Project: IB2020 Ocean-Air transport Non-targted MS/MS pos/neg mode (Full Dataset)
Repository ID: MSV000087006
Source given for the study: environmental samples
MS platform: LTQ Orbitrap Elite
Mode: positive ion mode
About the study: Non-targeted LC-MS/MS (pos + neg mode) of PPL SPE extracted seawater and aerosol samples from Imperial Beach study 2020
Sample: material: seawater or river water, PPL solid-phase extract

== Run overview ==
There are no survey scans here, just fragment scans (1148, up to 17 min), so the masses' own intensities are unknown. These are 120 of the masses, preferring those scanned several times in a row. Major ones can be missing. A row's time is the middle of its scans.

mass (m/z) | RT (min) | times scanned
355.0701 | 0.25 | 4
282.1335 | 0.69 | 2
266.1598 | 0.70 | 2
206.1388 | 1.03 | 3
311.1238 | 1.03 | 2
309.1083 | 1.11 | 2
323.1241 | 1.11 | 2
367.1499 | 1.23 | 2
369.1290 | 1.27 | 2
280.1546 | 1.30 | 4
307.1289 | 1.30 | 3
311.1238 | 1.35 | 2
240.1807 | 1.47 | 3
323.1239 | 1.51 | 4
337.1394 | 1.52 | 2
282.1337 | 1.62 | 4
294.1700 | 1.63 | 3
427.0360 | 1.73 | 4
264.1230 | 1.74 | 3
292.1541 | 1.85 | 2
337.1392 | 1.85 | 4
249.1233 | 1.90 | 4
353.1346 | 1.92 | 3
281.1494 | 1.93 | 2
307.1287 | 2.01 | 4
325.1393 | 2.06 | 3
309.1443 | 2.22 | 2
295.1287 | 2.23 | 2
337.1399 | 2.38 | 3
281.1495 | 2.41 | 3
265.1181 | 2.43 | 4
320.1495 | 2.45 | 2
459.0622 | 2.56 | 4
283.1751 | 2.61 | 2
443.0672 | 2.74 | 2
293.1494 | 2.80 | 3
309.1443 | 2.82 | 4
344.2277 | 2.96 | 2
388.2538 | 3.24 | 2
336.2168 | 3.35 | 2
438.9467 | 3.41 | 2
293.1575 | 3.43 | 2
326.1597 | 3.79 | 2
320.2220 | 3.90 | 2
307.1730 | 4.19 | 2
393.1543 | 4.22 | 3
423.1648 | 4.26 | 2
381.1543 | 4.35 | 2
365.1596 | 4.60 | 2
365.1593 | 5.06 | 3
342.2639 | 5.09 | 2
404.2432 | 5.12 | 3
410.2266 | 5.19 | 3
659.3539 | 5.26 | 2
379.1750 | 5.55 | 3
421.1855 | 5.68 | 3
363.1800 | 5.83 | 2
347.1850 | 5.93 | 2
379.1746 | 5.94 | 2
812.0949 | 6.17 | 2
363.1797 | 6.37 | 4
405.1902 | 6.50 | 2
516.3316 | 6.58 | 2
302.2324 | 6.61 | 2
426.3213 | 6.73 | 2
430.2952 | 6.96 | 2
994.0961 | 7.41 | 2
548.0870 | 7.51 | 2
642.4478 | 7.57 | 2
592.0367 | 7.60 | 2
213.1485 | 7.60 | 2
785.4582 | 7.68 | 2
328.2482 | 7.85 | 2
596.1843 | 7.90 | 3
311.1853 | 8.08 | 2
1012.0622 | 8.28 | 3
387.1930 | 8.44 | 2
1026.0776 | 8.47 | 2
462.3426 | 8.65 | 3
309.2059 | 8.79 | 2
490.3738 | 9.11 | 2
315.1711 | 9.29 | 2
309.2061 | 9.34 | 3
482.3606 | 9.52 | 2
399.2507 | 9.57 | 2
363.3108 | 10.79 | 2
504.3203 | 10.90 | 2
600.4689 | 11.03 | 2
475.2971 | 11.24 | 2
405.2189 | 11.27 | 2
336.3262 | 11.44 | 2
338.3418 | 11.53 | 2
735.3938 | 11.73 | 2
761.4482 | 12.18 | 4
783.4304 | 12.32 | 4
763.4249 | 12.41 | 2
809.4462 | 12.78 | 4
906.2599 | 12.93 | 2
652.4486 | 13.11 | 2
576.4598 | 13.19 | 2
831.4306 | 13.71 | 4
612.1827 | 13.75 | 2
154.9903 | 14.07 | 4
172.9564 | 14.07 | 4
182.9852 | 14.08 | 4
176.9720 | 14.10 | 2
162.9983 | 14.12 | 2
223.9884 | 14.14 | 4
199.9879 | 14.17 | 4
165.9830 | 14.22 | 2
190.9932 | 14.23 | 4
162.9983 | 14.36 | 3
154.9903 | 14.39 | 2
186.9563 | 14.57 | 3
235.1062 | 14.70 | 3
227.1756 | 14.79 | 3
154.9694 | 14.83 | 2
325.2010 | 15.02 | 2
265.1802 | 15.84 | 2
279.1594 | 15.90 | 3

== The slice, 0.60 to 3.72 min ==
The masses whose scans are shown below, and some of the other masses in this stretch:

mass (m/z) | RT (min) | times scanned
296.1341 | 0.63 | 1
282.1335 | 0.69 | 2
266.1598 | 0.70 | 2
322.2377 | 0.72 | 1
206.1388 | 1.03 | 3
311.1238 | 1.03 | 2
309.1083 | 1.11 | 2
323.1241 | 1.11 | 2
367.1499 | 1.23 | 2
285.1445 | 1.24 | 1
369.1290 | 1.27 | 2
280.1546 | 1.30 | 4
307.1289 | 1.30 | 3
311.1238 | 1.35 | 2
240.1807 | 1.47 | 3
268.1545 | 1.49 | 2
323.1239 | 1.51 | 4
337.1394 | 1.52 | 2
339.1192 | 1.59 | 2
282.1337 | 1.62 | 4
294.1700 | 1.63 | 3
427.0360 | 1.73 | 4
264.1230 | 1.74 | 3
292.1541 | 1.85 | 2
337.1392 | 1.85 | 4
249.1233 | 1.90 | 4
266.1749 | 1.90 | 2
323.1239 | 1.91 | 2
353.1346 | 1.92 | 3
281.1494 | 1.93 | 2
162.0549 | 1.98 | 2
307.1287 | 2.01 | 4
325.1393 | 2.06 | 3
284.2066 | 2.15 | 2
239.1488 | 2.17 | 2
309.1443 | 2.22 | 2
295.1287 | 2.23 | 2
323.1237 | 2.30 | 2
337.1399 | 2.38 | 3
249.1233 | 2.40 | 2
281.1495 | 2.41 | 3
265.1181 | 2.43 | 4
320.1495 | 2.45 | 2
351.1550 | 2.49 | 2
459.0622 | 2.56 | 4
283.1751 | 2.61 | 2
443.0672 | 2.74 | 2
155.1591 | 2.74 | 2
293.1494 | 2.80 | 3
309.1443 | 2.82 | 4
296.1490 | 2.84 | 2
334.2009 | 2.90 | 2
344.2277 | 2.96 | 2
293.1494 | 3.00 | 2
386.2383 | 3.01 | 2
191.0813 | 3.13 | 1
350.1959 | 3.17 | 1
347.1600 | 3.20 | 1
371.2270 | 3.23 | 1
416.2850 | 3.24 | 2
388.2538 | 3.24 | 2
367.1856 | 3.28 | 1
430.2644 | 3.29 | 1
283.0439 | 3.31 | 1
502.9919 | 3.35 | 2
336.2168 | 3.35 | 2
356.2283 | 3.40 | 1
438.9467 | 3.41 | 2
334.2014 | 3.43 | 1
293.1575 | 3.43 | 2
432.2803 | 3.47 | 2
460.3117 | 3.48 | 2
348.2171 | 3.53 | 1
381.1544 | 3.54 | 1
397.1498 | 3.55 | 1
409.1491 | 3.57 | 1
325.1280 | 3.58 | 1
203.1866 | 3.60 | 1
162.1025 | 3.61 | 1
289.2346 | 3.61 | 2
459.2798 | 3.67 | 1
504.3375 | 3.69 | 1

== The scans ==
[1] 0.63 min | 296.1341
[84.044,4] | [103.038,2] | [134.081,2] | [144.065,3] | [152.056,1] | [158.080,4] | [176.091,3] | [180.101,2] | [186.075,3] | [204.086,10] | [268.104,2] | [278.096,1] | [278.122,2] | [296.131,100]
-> [M+H]+ of C11H21NO8; best candidate, uncertain: bis(2,3-dihydroxypropyl) (2S)-2-aminopentanedioate, NC(CCC(=O)OCC(O)CO)C(=O)OCC(O)CO. Confidence 0.60. Class: Carboxylic acids and derivatives.
Peaks: m/z 84.044 C4H6NO+; m/z 103.038 C4H7O3+; m/z 134.081 C5H12NO3+; m/z 144.065 C6H10NO3+; m/z 158.080 C7H12NO3+; m/z 176.091 C7H14NO4+; m/z 180.101 C10H14NO2+; m/z 186.075 C8H12NO4+; m/z 204.086 C8H14NO5+ (C3H8O3 lost); m/z 278.122 C11H20NO7+ (H2O lost); m/z 296.131 precursor
Chance of each structure for C11H21NO8 [M+H]+: bis(2,3-dihydroxypropyl) (2S)-2-aminopentanedioate, NC(CCC(=O)OCC(O)CO)C(=O)OCC(O)CO 0.60; none of these 0.40

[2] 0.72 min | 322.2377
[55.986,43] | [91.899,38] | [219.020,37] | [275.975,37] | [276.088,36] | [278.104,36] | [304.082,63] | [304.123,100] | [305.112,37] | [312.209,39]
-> Ion formula probably C19H32NO3+.

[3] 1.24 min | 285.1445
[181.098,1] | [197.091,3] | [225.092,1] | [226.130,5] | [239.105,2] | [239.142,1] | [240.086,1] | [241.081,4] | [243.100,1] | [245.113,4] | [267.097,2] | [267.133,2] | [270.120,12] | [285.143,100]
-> Level 3: C13H20N2O5 | [M+H]+ | Palythene or isomer | C(N=C1CC(O)(CO)CC(NC=CC)=C1OC)C(=O)O Alternative with the same formula: CCC=NC1=C(OC)C(=NCC(=O)O)CC(O)(CO)C1.
Peaks: m/z 197.091 C9H13N2O3+ (C4H8O2 lost); m/z 226.130 C11H18N2O3+•; m/z 241.081 C10H13N2O5+ (C3H8 lost); m/z 267.133 C13H19N2O4+ (H2O lost); m/z 270.120 C12H18N2O5+•; m/z 285.143 precursor

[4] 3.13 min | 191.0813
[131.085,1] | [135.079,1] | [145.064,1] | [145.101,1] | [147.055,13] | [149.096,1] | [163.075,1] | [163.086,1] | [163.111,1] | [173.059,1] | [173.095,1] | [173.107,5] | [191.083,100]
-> No annotation.

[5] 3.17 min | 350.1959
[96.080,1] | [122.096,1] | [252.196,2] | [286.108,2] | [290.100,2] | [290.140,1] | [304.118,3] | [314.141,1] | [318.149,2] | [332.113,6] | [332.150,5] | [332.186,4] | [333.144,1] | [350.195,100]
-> By mass alone: 122.096 C8H12N+, 96.080 C6H10N+.

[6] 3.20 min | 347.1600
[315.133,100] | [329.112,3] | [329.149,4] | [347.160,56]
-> [M+H]+ of C18H22N2O5; a weak lead is COc1cc(-c2nc3c(n2O)C(=O)CC(C)(C)C3)cc(OC)c1OC or something close to it. Confidence 0.51.
Peaks: m/z 315.133 C17H19N2O4+ (CH4O lost); m/z 329.149 C18H21N2O4+ (H2O lost); m/z 347.160 precursor

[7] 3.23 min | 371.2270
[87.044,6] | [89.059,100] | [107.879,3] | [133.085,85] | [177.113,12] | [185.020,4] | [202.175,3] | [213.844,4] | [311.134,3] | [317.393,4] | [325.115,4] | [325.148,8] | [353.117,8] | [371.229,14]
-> [M+H]+ of C16H34O9; best candidate, uncertain: Octaethylene glycol, OCCOCCOCCOCCOCCOCCOCCOCCO. A better scan would help confirm this. Confidence 0.61.
Peaks: m/z 87.044 C4H7O2+; m/z 89.059 C4H9O2+; m/z 133.085 C6H13O3+; m/z 371.229 precursor
Chance of each structure for C16H34O9 [M+H]+: Octaethylene glycol, OCCOCCOCCOCCOCCOCCOCCOCCO 0.61; none of these 0.39

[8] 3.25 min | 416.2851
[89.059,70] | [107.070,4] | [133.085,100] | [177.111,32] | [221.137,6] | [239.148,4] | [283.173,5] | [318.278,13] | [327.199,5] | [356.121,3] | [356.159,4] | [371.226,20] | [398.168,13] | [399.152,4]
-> C18H42NO9+; most likely C18H38O9 as [M+NH4]+. No structure assigned. Confidence 0.81.
Peaks: m/z 89.059 C4H9O2+; m/z 107.070 C4H11O3+; m/z 133.085 C6H13O3+; m/z 177.111 C8H17O4+; m/z 221.137 C10H21O5+; m/z 239.148 C10H23O6+; m/z 283.173 C12H27O7+; m/z 327.199 C14H31O8+ (C4H11NO lost); m/z 371.226 C16H35O9+ (C2H7N lost)
Chance of each structure for C18H38O9 [M+NH4]+: 3,6,9,12,15,18,21,24-octaoxahexacosan-1-ol, CCOCCOCCOCCOCCOCCOCCOCCOCCO 0.41; none of these 0.59

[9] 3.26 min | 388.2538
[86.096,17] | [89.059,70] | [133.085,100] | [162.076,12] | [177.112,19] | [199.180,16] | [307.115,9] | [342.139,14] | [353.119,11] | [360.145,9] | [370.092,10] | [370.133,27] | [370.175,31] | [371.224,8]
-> Likely Octaethylene glycol, OCCOCCOCCOCCOCCOCCOCCOCCO (C16H34O9, [M+NH4]+). Confidence 0.79.
Peaks: m/z 89.059 C4H9O2+; m/z 133.085 C6H13O3+; m/z 162.076 C6H12NO4+; m/z 177.112 C8H17O4+
Chance of each structure for C16H34O9 [M+NH4]+: Octaethylene glycol, OCCOCCOCCOCCOCCOCCOCCOCCO 0.79; none of these 0.21

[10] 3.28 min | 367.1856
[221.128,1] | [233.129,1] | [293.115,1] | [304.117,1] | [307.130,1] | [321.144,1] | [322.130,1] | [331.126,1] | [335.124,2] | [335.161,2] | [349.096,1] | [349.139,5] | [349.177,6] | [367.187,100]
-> Ion formula probably C21H28NaO4+.

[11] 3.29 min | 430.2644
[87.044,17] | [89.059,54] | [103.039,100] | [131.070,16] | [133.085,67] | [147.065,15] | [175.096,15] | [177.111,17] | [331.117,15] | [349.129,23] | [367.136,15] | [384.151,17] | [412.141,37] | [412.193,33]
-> [M+NH4]+ of C18H36O10; best candidate, uncertain: CCOC(=O)COCCOCCOCCOCCOCCOCCOCCO. A better scan would help confirm this. Confidence 0.64.
Peaks: m/z 87.044 C4H7O2+; m/z 89.059 C4H9O2+; m/z 103.039 C4H7O3+; m/z 131.070 C6H11O3+; m/z 133.085 C6H13O3+; m/z 147.065 C6H11O4+; m/z 175.096 C8H15O4+; m/z 177.111 C8H17O4+
Chance of each structure for C18H36O10 [M+NH4]+: CCOC(=O)COCCOCCOCCOCCOCCOCCOCCO 0.64; COC(=O)CCOCCOCCOCCOCCOCCOCCOCCO 0.05; none of these 0.31

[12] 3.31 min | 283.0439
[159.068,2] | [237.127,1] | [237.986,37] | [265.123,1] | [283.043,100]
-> C12H16BrN2O+; most likely C12H15BrN2O as [M+H]+. No structure assigned. Confidence 0.94.
Peaks: m/z 237.986 C10H9BrNO+ (C2H7N lost); m/z 283.043 precursor
Chance of each structure for C12H15BrN2O [M+H]+: 6-bromo-3-[2-(dimethylamino)ethyl]-1H-indol-4-ol, CN(C)CCc1c[nH]c2cc(Br)cc(O)c12 0.07; 2-bromo-3-[2-(dimethylamino)ethyl]-1H-indol-4-ol, CN(C)CCc1c(Br)[nH]c2cccc(O)c12 0.07; CN(C)CCc1c[nH]c2cc(Br)c(O)cc12 (in silico) 0.05; none of these 0.81

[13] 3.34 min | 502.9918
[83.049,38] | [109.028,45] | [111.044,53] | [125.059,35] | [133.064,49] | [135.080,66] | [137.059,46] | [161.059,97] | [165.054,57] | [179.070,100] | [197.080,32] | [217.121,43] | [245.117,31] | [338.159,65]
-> By mass alone: 135.080 C9H11O+, 125.059 C7H9O2+, 111.044 C6H7O2+, 109.028 C6H5O2+, 83.049 C5H7O+.

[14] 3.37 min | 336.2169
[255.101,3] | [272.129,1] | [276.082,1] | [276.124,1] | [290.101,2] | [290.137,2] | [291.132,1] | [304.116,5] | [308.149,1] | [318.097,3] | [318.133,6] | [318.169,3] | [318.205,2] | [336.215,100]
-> Probably not a sample metabolite as such: calcium adduct ion, CaC13H34N3O4+. Confidence 0.58.

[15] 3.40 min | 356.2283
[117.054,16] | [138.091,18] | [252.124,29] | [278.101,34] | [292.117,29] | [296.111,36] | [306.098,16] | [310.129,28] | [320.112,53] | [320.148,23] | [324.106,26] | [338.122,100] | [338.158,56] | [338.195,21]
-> By mass alone: 138.091 C8H12NO+, 117.054 C5H9O3+.

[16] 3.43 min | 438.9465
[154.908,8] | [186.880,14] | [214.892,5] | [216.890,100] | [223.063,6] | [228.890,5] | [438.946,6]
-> Reads as inorganic or metal-containing ion. Confidence 0.80.

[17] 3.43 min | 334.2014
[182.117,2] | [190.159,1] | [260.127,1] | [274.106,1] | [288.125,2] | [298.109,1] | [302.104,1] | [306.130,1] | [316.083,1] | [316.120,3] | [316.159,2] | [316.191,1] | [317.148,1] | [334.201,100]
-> Ion formula probably C19H28NO4+.

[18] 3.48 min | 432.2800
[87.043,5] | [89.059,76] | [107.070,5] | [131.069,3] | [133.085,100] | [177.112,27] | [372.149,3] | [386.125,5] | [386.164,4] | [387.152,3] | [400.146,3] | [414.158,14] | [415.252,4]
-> Likely Nonaethylene glycol, OCCOCCOCCOCCOCCOCCOCCOCCOCCO (C18H38O10, [M+NH4]+). Confidence 0.84. Class: Organooxygen compounds.
Peaks: m/z 87.043 C4H7O2+; m/z 89.059 C4H9O2+; m/z 107.070 C4H11O3+; m/z 133.085 C6H13O3+; m/z 177.112 C8H17O4+
Chance of each structure for C18H38O10 [M+NH4]+: Nonaethylene glycol, OCCOCCOCCOCCOCCOCCOCCOCCOCCO 0.84; none of these 0.16

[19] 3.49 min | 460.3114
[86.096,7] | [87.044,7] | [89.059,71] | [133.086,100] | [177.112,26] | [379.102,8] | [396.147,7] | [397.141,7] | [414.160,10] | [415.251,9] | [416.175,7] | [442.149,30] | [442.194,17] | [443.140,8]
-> C20H46NO10+; most likely C20H42O10 as [M+NH4]+. No structure assigned. Confidence 0.83. Class: Organooxygen compounds.
Peaks: m/z 87.044 C4H7O2+; m/z 89.059 C4H9O2+; m/z 133.086 C6H13O3+; m/z 177.112 C8H17O4+
Chance of each structure for C20H42O10 [M+NH4]+: PEG-10EO, CCOCCOCCOCCOCCOCCOCCOCCOCCOCCO 0.19; OCCOCCOCCOCCOCCCCOCCOCCOCCOCCO 0.05; OCCOCCOCCOCCCCOCCOCCOCCOCCOCCO (in silico) 0.04; none of these 0.72

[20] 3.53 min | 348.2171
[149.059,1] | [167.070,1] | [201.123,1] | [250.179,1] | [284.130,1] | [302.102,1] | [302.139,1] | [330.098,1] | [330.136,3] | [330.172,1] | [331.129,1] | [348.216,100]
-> Ion formula C20H30NO4+; adduct and structure open. A better scan would help confirm this.

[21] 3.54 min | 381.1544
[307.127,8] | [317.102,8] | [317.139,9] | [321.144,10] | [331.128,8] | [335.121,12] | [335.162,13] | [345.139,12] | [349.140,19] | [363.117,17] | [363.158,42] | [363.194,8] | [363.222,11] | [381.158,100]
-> Ion formula C19H25O8+; adduct and structure open. A better scan would help confirm this.

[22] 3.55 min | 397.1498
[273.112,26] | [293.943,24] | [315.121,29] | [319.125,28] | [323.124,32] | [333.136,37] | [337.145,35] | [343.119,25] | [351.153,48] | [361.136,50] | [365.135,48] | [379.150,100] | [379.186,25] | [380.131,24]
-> Reads as metal adduct ion. A better scan would help confirm this. Confidence 0.69.

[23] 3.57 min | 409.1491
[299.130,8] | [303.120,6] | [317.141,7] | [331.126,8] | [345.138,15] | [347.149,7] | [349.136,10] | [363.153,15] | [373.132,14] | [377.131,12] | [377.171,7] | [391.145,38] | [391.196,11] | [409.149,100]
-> Ion formula C20H25O9+; adduct and structure open. A better scan would help confirm this.

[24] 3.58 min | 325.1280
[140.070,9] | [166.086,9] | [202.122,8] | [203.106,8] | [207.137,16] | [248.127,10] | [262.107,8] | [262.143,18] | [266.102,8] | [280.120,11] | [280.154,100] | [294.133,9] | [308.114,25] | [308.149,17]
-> Reads as metal adduct ion. Confidence 0.56.

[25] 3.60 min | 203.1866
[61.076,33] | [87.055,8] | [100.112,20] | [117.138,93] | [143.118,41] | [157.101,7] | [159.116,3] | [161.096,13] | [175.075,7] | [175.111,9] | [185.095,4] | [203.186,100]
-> C9H23N4O+; most likely C9H22N4O as [M+H]+. No structure assigned. Confidence 0.88.
Peaks: m/z 61.076 C2H9N2+; m/z 87.055 C3H7N2O+; m/z 100.112 C6H14N+; m/z 117.138 C6H17N2+ (C3H6N2O lost); m/z 143.118 C7H15N2O+ (C2H8N2 lost); m/z 203.186 precursor

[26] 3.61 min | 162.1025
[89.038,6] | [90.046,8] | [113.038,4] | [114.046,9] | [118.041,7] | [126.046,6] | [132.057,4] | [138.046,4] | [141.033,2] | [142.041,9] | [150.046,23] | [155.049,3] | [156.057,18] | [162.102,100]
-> By mass alone: 89.038 C7H5+.

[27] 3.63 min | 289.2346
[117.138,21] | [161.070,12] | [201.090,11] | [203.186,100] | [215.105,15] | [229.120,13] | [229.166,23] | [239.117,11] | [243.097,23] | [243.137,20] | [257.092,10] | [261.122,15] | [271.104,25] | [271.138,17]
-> [M+H]+ of C12H28N6O2; best candidate, uncertain: CN(C)NC(=O)NCCCCCCNC(=O)NN(C)C.

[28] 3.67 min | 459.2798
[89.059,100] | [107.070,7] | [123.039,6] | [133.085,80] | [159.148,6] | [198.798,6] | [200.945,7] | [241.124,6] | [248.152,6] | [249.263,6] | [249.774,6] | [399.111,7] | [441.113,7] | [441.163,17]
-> Likely decaethylene glycol, OCCOCCOCCOCCOCCOCCOCCOCCOCCOCCO (C20H42O11, [M+H]+). A better scan would help confirm this. Confidence 0.77.
Peaks: m/z 89.059 C4H9O2+; m/z 107.070 C4H11O3+; m/z 133.085 C6H13O3+
Chance of each structure for C20H42O11 [M+H]+: decaethylene glycol, OCCOCCOCCOCCOCCOCCOCCOCCOCCOCCO 0.77; none of these 0.23

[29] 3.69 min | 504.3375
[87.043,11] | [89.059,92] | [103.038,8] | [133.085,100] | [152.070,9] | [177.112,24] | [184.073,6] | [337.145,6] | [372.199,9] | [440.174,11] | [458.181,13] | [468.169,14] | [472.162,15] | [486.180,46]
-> C22H50NO11+; most likely C22H46O11 as [M+NH4]+. No structure assigned. A better scan would help confirm this. Confidence 0.70.
Peaks: m/z 87.043 C4H7O2+; m/z 89.059 C4H9O2+; m/z 103.038 C4H7O3+; m/z 133.085 C6H13O3+; m/z 152.070 C8H10NO2+; m/z 177.112 C8H17O4+
Chance of each structure for C22H46O11 [M+NH4]+: OCCOCCOCCOCCOCCCCOCCOCCOCCOCCOCCO 0.27; none of these 0.73

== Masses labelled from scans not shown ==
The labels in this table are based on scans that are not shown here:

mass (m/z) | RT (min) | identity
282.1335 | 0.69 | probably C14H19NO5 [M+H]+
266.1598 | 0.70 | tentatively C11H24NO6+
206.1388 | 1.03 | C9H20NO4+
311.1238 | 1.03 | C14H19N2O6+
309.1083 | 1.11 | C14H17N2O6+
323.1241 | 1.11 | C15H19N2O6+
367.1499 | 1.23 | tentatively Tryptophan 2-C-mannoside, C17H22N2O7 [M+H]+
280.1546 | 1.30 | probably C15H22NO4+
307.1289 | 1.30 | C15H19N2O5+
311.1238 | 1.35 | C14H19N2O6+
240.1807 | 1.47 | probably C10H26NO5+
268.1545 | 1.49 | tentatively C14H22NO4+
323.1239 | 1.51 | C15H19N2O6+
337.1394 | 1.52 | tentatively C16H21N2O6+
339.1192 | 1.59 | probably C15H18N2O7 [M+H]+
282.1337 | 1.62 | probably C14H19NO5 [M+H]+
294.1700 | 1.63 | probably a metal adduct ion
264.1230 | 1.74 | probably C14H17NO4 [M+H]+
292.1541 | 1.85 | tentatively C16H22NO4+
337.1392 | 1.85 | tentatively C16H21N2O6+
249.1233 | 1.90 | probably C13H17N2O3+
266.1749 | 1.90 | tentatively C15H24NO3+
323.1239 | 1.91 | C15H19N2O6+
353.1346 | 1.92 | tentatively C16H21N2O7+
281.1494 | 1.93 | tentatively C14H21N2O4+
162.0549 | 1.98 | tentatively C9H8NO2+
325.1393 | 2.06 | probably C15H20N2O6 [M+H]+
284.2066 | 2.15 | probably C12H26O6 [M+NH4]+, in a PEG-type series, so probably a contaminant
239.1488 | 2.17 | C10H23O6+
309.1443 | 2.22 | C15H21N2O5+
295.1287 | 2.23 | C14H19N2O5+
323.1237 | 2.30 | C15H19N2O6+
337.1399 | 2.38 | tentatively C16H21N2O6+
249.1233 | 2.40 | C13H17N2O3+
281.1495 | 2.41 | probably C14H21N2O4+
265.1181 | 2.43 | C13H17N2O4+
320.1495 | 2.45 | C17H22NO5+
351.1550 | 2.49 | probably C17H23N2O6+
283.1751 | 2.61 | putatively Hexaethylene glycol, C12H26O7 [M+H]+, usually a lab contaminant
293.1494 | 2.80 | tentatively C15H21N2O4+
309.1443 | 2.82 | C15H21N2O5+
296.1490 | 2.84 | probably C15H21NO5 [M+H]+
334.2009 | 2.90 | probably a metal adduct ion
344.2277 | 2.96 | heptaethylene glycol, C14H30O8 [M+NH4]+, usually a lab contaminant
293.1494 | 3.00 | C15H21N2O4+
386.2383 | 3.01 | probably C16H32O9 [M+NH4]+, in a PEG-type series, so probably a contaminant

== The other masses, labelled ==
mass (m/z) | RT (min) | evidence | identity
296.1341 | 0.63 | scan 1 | tentatively bis(2,3-dihydroxypropyl) (2S)-2-aminopentanedioate, C11H21NO8 [M+H]+
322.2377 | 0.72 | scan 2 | tentatively C19H32NO3+
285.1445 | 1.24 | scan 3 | tentatively Palythene or an isomer, C13H20N2O5 [M+H]+
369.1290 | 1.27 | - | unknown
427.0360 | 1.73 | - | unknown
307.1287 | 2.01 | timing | probably [M+H-H2O]+ of the molecule that gives 325.1393 (C15H20N2O6)
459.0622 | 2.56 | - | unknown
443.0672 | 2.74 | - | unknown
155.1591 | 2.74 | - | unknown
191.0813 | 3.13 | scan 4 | unknown
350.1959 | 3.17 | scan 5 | unknown
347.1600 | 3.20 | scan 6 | tentatively COc1cc(-c2nc3c(n2O)C(=O)CC(C)(C)C3)cc(OC)c1OC or an isomer, C18H22N2O5 [M+H]+
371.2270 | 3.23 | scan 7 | tentatively Octaethylene glycol, C16H34O9 [M+H]+, usually a lab contaminant
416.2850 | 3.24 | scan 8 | probably C18H38O9 [M+NH4]+, in a PEG-type series, so probably a contaminant
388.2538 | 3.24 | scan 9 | likely Octaethylene glycol, C16H34O9 [M+NH4]+, usually a lab contaminant
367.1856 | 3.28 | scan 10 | tentatively C21H28NaO4+
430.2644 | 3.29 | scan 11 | tentatively CCOC(=O)COCCOCCOCCOCCOCCOCCOCCO, C18H36O10 [M+NH4]+, usually a lab contaminant
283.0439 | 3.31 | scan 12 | probably C12H15BrN2O [M+H]+
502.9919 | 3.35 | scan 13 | unknown
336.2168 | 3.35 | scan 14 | probably a calcium adduct ion
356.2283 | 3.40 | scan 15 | unknown
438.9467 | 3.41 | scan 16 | probably an inorganic or metal-containing ion
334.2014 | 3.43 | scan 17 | tentatively C19H28NO4+
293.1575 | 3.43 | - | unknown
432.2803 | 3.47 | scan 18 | likely Nonaethylene glycol, C18H38O10 [M+NH4]+, usually a lab contaminant
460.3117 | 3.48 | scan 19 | probably C20H42O10 [M+NH4]+, in a PEG-type series, so probably a contaminant
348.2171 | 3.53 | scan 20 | probably C20H30NO4+
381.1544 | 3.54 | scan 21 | probably C19H25O8+
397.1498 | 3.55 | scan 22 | probably a metal adduct ion
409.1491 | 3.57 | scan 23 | probably C20H25O9+
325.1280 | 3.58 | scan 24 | probably a metal adduct ion
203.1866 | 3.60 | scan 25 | probably C9H22N4O [M+H]+
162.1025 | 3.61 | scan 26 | unknown
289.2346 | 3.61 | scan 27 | tentatively CN(C)NC(=O)NCCCCCCNC(=O)NN(C)C, C12H28N6O2 [M+H]+
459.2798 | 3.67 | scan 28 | likely decaethylene glycol, C20H42O11 [M+H]+, usually a lab contaminant
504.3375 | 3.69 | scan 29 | probably C22H46O11 [M+NH4]+, in a PEG-type series, so probably a contaminant

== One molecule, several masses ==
- At 2.06 min, 2 masses probably come from one molecule, C15H20N2O6: 325.1393 [M+H]+ and 307.1287 [M+H-H2O]+.